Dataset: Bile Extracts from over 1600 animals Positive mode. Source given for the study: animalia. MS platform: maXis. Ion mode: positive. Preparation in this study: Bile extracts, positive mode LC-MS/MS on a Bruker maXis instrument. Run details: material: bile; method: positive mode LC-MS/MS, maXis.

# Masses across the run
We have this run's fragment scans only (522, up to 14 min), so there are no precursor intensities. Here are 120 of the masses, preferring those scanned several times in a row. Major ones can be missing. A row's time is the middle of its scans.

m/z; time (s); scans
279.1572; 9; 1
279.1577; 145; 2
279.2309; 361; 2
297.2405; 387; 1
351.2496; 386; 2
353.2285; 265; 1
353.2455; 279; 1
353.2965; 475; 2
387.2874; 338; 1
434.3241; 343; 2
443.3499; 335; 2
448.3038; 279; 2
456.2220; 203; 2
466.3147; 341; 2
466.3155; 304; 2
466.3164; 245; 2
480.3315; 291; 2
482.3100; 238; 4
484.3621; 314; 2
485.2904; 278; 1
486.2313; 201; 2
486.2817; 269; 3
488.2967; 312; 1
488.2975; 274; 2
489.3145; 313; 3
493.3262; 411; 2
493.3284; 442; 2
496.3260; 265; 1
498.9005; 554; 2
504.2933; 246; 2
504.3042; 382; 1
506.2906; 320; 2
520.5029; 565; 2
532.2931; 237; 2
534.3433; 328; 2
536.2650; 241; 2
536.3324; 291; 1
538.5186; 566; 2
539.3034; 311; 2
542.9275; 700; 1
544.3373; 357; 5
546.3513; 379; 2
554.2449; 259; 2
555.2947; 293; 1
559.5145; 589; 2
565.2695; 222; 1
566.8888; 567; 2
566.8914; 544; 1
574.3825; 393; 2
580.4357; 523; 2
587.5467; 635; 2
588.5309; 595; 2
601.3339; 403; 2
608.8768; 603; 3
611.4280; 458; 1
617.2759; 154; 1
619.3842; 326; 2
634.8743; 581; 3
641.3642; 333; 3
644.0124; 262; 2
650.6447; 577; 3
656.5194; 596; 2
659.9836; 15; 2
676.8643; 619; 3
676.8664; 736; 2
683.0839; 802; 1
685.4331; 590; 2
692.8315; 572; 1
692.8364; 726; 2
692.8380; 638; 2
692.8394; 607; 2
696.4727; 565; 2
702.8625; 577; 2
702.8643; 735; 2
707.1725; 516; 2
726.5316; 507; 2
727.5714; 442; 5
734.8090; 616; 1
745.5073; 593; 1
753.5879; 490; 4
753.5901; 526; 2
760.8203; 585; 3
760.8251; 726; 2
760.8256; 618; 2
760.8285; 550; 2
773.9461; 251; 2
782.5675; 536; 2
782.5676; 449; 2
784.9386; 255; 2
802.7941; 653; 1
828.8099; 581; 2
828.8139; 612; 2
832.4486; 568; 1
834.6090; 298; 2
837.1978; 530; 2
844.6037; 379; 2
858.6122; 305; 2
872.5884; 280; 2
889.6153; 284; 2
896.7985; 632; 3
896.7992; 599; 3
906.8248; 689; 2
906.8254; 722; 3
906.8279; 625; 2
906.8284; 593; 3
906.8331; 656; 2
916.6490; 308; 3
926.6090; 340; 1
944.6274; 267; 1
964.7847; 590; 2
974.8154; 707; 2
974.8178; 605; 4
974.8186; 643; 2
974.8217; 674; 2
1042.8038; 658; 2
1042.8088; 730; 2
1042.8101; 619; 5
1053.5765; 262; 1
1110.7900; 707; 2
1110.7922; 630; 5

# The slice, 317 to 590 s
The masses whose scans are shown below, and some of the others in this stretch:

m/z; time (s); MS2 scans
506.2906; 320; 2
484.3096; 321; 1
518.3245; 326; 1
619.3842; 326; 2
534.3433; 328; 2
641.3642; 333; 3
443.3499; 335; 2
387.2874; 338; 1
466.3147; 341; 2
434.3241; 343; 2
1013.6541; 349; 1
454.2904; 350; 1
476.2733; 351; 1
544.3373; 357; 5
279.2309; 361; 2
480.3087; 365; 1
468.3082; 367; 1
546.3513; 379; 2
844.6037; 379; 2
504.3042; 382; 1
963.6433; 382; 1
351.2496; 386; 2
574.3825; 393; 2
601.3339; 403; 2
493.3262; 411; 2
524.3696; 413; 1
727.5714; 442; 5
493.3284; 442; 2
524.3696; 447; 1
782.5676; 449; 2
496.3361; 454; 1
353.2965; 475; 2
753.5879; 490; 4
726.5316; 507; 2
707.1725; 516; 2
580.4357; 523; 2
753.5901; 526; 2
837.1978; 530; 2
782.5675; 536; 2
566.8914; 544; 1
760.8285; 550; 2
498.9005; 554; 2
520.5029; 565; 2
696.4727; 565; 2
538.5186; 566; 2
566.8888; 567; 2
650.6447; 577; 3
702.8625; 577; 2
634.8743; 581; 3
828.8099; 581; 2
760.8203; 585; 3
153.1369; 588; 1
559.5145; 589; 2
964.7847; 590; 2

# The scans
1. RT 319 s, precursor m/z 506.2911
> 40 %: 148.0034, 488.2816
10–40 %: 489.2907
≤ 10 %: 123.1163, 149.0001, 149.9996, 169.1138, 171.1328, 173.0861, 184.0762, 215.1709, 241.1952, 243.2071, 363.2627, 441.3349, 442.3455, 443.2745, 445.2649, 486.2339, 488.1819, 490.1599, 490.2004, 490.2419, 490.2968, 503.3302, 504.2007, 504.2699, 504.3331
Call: Level 3: C26H45NO5S | [M+Na]+ | Taurolithocholic acid or isomer | CC(CCC(=O)NCCS(=O)(=O)O)C1CCC2C3CCC4CC(O)CCC4(C)C3CCC12C The spectrum does not separate it from CC(CCC(=O)NCCS(=O)(=O)O)C1CCC2C3CCC4CCCCC4(C)C3CC(O)C12C. Class: Steroids and steroid derivatives.
Fragment ions:
- 488.2816 C26H43NNaO4S+ loss of H2O

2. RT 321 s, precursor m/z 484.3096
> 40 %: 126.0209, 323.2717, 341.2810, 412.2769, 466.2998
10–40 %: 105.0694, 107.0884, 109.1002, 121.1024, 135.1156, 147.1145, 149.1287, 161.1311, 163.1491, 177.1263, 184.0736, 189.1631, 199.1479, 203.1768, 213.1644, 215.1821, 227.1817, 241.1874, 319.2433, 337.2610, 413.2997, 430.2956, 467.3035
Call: Elutes with scan 1, and together they fit one molecule, C26H45NO5S, as [M+Na]+ there and [M+H]+ here. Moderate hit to Taurolithocholic acid, CC(CCC(=O)NCCS(=O)(=O)O)C1CCC2C3CCC4CC(O)CCC4(C)C3CCC12C; C26H45NO5S as [M+H]+. The formula is firmer than the structure. Ambiguous: CC(CCC(=O)NCCS(=O)(=O)O)C1CCC2C3CCC4CCCCC4(C)C3CC(O)C12C fits too. Class: Lipids and lipid-like molecules / Steroids and steroid derivatives.
Fragment ions:
- 109.1002 C8H13+
- 121.1024 C9H13+
- 126.0209 C2H8NO3S+
- 135.1156 C10H15+
- 161.1311 C12H17+
- 163.1491 C12H19+
- 177.1263 C12H17O+
- 189.1631 C14H21+
- 203.1768 C15H23+
- 215.1821 C13H27S+
- 227.1817 C14H27S+
- 323.2717 C24H35+
- 341.2810 C24H37O+
- 466.2998 C26H44NO4S+ loss of H2O

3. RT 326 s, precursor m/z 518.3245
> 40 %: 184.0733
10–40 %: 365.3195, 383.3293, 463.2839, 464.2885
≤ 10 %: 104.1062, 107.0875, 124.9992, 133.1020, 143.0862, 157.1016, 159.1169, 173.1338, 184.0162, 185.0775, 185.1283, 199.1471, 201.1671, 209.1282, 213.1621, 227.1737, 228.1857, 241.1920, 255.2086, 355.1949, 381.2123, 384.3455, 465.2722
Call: lysophosphatidylcholine; LPC 18:3; C26H48NO7P; [M+H]+.
Fragment ions:
- 124.9992 C2H6O4P+
- 159.1169 C12H15+
- 173.1338 C13H17+
- 199.1471 C15H19+
- 213.1621 C16H21+
- 255.2086 C19H27+

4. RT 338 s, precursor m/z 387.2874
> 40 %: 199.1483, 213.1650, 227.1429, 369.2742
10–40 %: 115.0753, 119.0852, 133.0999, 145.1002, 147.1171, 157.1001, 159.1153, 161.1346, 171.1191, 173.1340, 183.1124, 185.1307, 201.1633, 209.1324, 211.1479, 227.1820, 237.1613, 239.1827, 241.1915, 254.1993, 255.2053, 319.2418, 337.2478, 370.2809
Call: Ion formula C25H39O3+; adduct and structure open. Estimated probability 1.00. Class: Steroids and steroid derivatives.
Fragment ions:
- 115.0753 C6H11O2+
- 119.0852 C9H11+
- 133.0999 C10H13+
- 145.1002 C11H13+
- 147.1171 C11H15+
- 157.1001 C12H13+
- 159.1153 C12H15+
- 185.1307 C14H17+
- 199.1483 C15H19+
- 201.1633 C15H21+
- 209.1324 C16H17+
- 211.1479 C16H19+
- 213.1650 C16H21+
- 227.1429 C16H19O+
- 319.2418 C24H31+
- 337.2478 C24H33O+
- 369.2742 C25H37O2+ loss of H2O

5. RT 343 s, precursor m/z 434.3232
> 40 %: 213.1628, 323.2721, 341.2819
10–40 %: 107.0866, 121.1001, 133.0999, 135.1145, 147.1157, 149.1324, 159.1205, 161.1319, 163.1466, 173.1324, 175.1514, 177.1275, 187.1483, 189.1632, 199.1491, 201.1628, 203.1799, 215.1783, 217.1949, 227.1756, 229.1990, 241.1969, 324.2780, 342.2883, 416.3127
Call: Level 3: C26H43NO4 | [M+H]+ | Glycolithocholic acid or isomer | CC(CCC(=O)NCC(=O)O)C1CCC2C3CCC4CC(O)CCC4(C)C3CCC12C. Compound class: Lipids and lipid-like molecules > Steroids and steroid derivatives.
Fragment ions:
- 107.0866 C8H11+
- 121.1001 C9H13+
- 133.0999 C10H13+
- 147.1157 C11H15+
- 149.1324 C11H17+
- 161.1319 C12H17+
- 163.1466 C12H19+
- 173.1324 C13H17+
- 187.1483 C14H19+
- 189.1632 C14H21+
- 201.1628 C15H21+
- 203.1799 C15H23+
- 213.1628 C16H21+
- 215.1783 C16H23+
- 241.1969 C18H25+
- 323.2721 C24H35+
- 341.2819 C24H37O+ loss of C2H7NO3
- 416.3127 C26H42NO3+ loss of H2O

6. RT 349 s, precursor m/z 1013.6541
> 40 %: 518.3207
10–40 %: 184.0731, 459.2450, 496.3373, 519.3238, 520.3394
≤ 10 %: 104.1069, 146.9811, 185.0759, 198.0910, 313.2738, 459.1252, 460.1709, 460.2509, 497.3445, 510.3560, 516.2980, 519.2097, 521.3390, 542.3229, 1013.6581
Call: Ion formula C48H100N2NaO14P2+; adduct and structure open. Estimated probability 0.99. Class: Glycerophospholipids.
Fragment ions:
- 104.1069 C5H14NO+
- 1013.6581 C48H100N2NaO14P2+ precursor

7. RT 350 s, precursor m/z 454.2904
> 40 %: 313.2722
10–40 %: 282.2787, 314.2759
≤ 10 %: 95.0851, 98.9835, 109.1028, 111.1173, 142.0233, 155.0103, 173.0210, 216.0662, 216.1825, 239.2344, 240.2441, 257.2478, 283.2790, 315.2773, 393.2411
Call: Lipid: LPE 16:0 (C21H44NO7P, [M+H]+). The spectrum gives chain length, not branching or attachment site.
Fragment ions:
- 155.0103 C3H8O5P+
- 282.2787 C18H36NO+
- 313.2722 C19H37O3+

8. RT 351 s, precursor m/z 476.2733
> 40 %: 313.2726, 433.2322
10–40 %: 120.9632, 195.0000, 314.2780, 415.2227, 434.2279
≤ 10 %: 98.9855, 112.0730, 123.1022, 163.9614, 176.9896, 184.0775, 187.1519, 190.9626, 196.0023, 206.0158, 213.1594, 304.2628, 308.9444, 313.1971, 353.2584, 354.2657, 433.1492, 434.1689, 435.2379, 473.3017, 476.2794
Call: Comes out with scan 7, and the two masses fit one molecule, C21H44NO7P, as [M+H]+ there and [M+Na]+ here. Tentative: LPE 16:0 (C21H44NO7P, [M+Na]+). Belongs to lysophosphatidylethanolamine.
Fragment ions:
- 313.2726 C19H37O3+
- 415.2227 C19H37NaO6P+ loss of C2H7NO
- 433.2322 C19H39NaO7P+ loss of C2H5N

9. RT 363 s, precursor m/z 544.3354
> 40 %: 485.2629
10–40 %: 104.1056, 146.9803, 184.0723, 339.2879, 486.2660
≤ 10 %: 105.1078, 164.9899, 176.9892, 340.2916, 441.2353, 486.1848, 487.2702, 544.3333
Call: C26H52NNaO7P+; most likely C26H52NO7P as [M+Na]+. No structure assigned. Estimated probability 0.98. Class: Glycerophospholipids.
Fragment ions:
- 104.1056 C5H14NO+
- 146.9803 C2H5NaO4P+
- 485.2629 C23H43NaO7P+ loss of C3H9N
- 544.3333 C26H52NNaO7P+ precursor

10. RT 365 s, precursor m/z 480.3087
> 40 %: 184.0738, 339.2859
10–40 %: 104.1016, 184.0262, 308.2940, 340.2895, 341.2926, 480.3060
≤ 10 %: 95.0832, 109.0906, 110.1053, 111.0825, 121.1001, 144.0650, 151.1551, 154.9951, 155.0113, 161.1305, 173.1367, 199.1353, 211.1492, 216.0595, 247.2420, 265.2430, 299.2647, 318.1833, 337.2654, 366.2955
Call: Ion formula C23H47NO7P+; adduct and structure open. Estimated probability 1.00. Class: Glycerophospholipids.
Fragment ions:
- 121.1001 C9H13+
- 144.0650 C6H10NO3+
- 161.1305 C12H17+
- 211.1492 C16H19+
- 247.2420 C18H31+
- 308.2940 C20H38NO+
- 318.1833 C15H29NO4P+
- 339.2859 C21H39O3+
- 366.2955 C22H40NO3+
- 480.3060 C23H47NO7P+ precursor

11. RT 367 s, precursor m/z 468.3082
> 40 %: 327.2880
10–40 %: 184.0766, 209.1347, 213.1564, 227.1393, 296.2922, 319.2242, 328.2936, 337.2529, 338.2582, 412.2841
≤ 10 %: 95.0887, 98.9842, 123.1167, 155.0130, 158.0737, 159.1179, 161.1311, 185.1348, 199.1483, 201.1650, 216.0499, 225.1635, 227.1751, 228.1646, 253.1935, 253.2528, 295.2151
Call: Ion formula C22H47NO7P+; adduct and structure open. Estimated probability 0.93. Class: Glycerophospholipids.
Fragment ions:
- 98.9842 H4O4P+
- 123.1167 C9H15+
- 159.1179 C12H15+
- 161.1311 C12H17+
- 184.0766 C12H10NO+
- 199.1483 C15H19+
- 201.1650 C15H21+
- 225.1635 C17H21+
- 227.1393 C9H24O4P+
- 253.2528 C17H33O+
- 296.2922 C19H38NO+
- 319.2242 C20H31O3+
- 327.2880 C20H39O3+
- 412.2841 C19H43NO6P+ loss of C3H4O

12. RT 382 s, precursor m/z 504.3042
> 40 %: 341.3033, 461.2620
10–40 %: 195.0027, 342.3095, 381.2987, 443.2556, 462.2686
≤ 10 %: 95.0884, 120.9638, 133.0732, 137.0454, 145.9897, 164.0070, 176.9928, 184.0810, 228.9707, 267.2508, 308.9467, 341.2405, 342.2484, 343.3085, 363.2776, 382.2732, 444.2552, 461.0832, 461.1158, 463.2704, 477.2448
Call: [M+Na]+ of C23H48NO7P. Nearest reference: LPE 18:0; the fit is partial. Belongs to lysophosphatidylethanolamine.
Fragment ions:
- 164.0070 C2H8NNaO4P+
- 341.3033 C21H41O3+
- 381.2987 C21H42NaO4+
- 443.2556 C21H41NaO6P+ loss of C2H7NO
- 461.2620 C21H43NaO7P+ loss of C2H5N

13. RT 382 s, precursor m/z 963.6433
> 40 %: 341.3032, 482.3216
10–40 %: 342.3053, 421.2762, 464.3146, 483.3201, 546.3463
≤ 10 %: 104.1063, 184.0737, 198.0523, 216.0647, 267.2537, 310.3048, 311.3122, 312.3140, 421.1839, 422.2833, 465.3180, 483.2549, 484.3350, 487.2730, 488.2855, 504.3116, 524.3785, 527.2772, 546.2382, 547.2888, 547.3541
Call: Comes out with scan 12, and together they fit one molecule, C23H48NO7P, as [M+Na]+ there and [2M+H]+ here. That would make the ion C46H97N2O14P2+.
Fragment ions:
- 104.1063 C5H14NO+

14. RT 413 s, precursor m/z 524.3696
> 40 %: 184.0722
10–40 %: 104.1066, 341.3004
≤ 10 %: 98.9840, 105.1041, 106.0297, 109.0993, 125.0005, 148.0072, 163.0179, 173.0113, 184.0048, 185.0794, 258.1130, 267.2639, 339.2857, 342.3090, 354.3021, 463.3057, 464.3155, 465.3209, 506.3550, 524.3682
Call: [M+H]+ of LPC 18:0, C26H54NO7P (rule-based lipid annotation).
Fragment ions:
- 104.1066 C5H14NO+
- 125.0005 C2H6O4P+
- 184.0722 C5H15NO4P+
- 185.0794 C9H13O4+
- 341.3004 C21H41O3+
- 524.3682 C26H55NO7P+ precursor

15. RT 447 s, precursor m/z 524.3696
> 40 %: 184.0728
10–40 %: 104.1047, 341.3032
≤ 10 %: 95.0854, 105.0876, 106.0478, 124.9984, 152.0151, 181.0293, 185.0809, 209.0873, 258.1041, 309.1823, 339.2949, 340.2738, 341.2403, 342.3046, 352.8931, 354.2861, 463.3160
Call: Ion formula C26H55NO7P+; adduct and structure open. Estimated probability 1.00. Class: Glycerophospholipids.
Fragment ions:
- 124.9984 C2H6O4P+
- 184.0728 C5H15NO4P+
- 185.0809 C9H13O4+
- 341.3032 C21H41O3+

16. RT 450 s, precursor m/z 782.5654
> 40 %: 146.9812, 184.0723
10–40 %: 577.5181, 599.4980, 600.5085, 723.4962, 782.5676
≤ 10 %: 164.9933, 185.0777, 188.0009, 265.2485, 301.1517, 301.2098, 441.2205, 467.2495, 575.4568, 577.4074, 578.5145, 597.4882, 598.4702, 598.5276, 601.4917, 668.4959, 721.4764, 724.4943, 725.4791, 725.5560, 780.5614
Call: Ion formula C42H82NNaO8P+; adduct and structure open. Estimated probability 0.97. Class: Glycerophospholipids.
Fragment ions:
- 146.9812 C2H5NaO4P+
- 723.4962 C39H73NaO8P+ loss of C3H9N
- 724.4943 C38H72NNaO8P+ loss of C4H10

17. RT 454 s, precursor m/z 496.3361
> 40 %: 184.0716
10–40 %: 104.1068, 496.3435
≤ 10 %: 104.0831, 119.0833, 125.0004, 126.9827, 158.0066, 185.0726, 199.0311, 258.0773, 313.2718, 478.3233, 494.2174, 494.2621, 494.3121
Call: Fragments are those of a lysophosphatidylcholine. Mass fits LPC 16:0, C24H50NO7P, as [M+H]+.
Fragment ions:
- 104.1068 C5H14NO+
- 125.0004 C2H6O4P+
- 184.0716 C5H15NO4P+
- 313.2718 C19H37O3+
- 478.3233 C24H49NO6P+ loss of H2O
- 496.3435 C24H51NO7P+ precursor

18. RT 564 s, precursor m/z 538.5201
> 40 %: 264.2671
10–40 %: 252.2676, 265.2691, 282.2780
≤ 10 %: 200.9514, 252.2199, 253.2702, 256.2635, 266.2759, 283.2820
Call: Cer 18:1;O2/16:0, C34H67NO3, [M+H]+; ceramide by its class-specific fragments.
Fragment ions:
- 252.2676 C17H34N+
- 264.2671 C18H34N+
- 282.2780 C18H36NO+

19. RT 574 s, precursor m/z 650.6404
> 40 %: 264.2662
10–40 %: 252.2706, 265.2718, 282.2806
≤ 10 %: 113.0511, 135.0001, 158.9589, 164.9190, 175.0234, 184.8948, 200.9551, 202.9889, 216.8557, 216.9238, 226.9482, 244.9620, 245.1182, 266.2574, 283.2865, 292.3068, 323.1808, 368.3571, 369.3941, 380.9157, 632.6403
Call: [M+H]+ of Cer 18:1;O2/24:0, C42H83NO3 (rule-based lipid annotation).
Fragment ions:
- 252.2706 C17H34N+
- 264.2662 C18H34N+
- 282.2806 C18H36NO+

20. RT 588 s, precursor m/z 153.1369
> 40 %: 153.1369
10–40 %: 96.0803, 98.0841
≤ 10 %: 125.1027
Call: Ion formula C9H17N2+; adduct and structure open. Estimated probability 1.00. Class: Azepanes.
Fragment ions:
- 96.0803 C6H10N+ loss of C3H7N
- 153.1369 C9H17N2+ precursor

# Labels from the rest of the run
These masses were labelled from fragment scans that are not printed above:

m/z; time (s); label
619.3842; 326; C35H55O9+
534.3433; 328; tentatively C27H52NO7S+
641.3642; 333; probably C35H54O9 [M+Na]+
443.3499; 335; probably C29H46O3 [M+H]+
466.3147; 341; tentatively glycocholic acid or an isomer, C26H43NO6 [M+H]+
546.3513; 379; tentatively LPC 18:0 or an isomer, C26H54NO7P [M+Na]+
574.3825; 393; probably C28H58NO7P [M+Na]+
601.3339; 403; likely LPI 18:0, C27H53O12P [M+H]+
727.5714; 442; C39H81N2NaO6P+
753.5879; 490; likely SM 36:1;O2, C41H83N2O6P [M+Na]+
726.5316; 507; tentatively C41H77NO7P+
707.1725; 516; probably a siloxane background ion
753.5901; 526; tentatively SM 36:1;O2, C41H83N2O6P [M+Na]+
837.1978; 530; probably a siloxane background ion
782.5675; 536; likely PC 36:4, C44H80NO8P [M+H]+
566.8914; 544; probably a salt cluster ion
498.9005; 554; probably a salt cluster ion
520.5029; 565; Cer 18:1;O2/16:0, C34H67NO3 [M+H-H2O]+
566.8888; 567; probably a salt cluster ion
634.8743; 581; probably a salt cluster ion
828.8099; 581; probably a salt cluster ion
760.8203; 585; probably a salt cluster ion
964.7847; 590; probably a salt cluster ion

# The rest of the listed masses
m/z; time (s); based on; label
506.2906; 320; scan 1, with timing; probably [M+Na]+ of the molecule that gives 484.3096 (tentatively Taurolithocholic acid or an isomer)
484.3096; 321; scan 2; tentatively Taurolithocholic acid or an isomer, C26H45NO5S [M+H]+
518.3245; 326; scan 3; LPC 18:3, C26H48NO7P [M+H]+
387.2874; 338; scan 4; C25H39O3+
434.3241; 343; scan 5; tentatively Glycolithocholic acid or an isomer, C26H43NO4 [M+H]+
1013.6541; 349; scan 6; C48H100N2NaO14P2+
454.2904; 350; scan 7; LPE 16:0, C21H44NO7P [M+H]+
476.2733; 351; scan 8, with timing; probably [M+Na]+ of the molecule that gives 454.2904 (LPE 16:0)
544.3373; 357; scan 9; probably C26H52NO7P [M+Na]+
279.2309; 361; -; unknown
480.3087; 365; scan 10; C23H47NO7P+
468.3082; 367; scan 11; C22H47NO7P+
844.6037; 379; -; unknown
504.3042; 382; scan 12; tentatively LPE 18:0 or an isomer, C23H48NO7P [M+Na]+
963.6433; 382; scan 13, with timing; probably [2M+H]+ of the molecule that gives 504.3042 (tentatively LPE 18:0 or an isomer)
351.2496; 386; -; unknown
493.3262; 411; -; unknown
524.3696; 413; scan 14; LPC 18:0, C26H54NO7P [M+H]+
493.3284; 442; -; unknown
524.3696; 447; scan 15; C26H55NO7P+
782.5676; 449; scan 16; C42H82NNaO8P+
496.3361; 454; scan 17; LPC 16:0, C24H50NO7P [M+H]+
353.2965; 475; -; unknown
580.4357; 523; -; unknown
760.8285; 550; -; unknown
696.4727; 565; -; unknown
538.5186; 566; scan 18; Cer 18:1;O2/16:0, C34H67NO3 [M+H]+
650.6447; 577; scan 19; Cer 18:1;O2/24:0, C42H83NO3 [M+H]+
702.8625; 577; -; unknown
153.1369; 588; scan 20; C9H17N2+
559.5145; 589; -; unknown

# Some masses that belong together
- At 321 s, 2 masses probably come from one molecule, tentatively Taurolithocholic acid or an isomer (C26H45NO5S): 484.3096 [M+H]+ and 506.2906 [M+Na]+.
- At 350 s, 2 masses probably come from one molecule, LPE 16:0 (C21H44NO7P): 454.2904 [M+H]+ and 476.2733 [M+Na]+.
- At 382 s, 2 masses probably come from one molecule, tentatively LPE 18:0 or an isomer (C23H48NO7P): 504.3042 [M+Na]+ and 963.6433 [2M+H]+.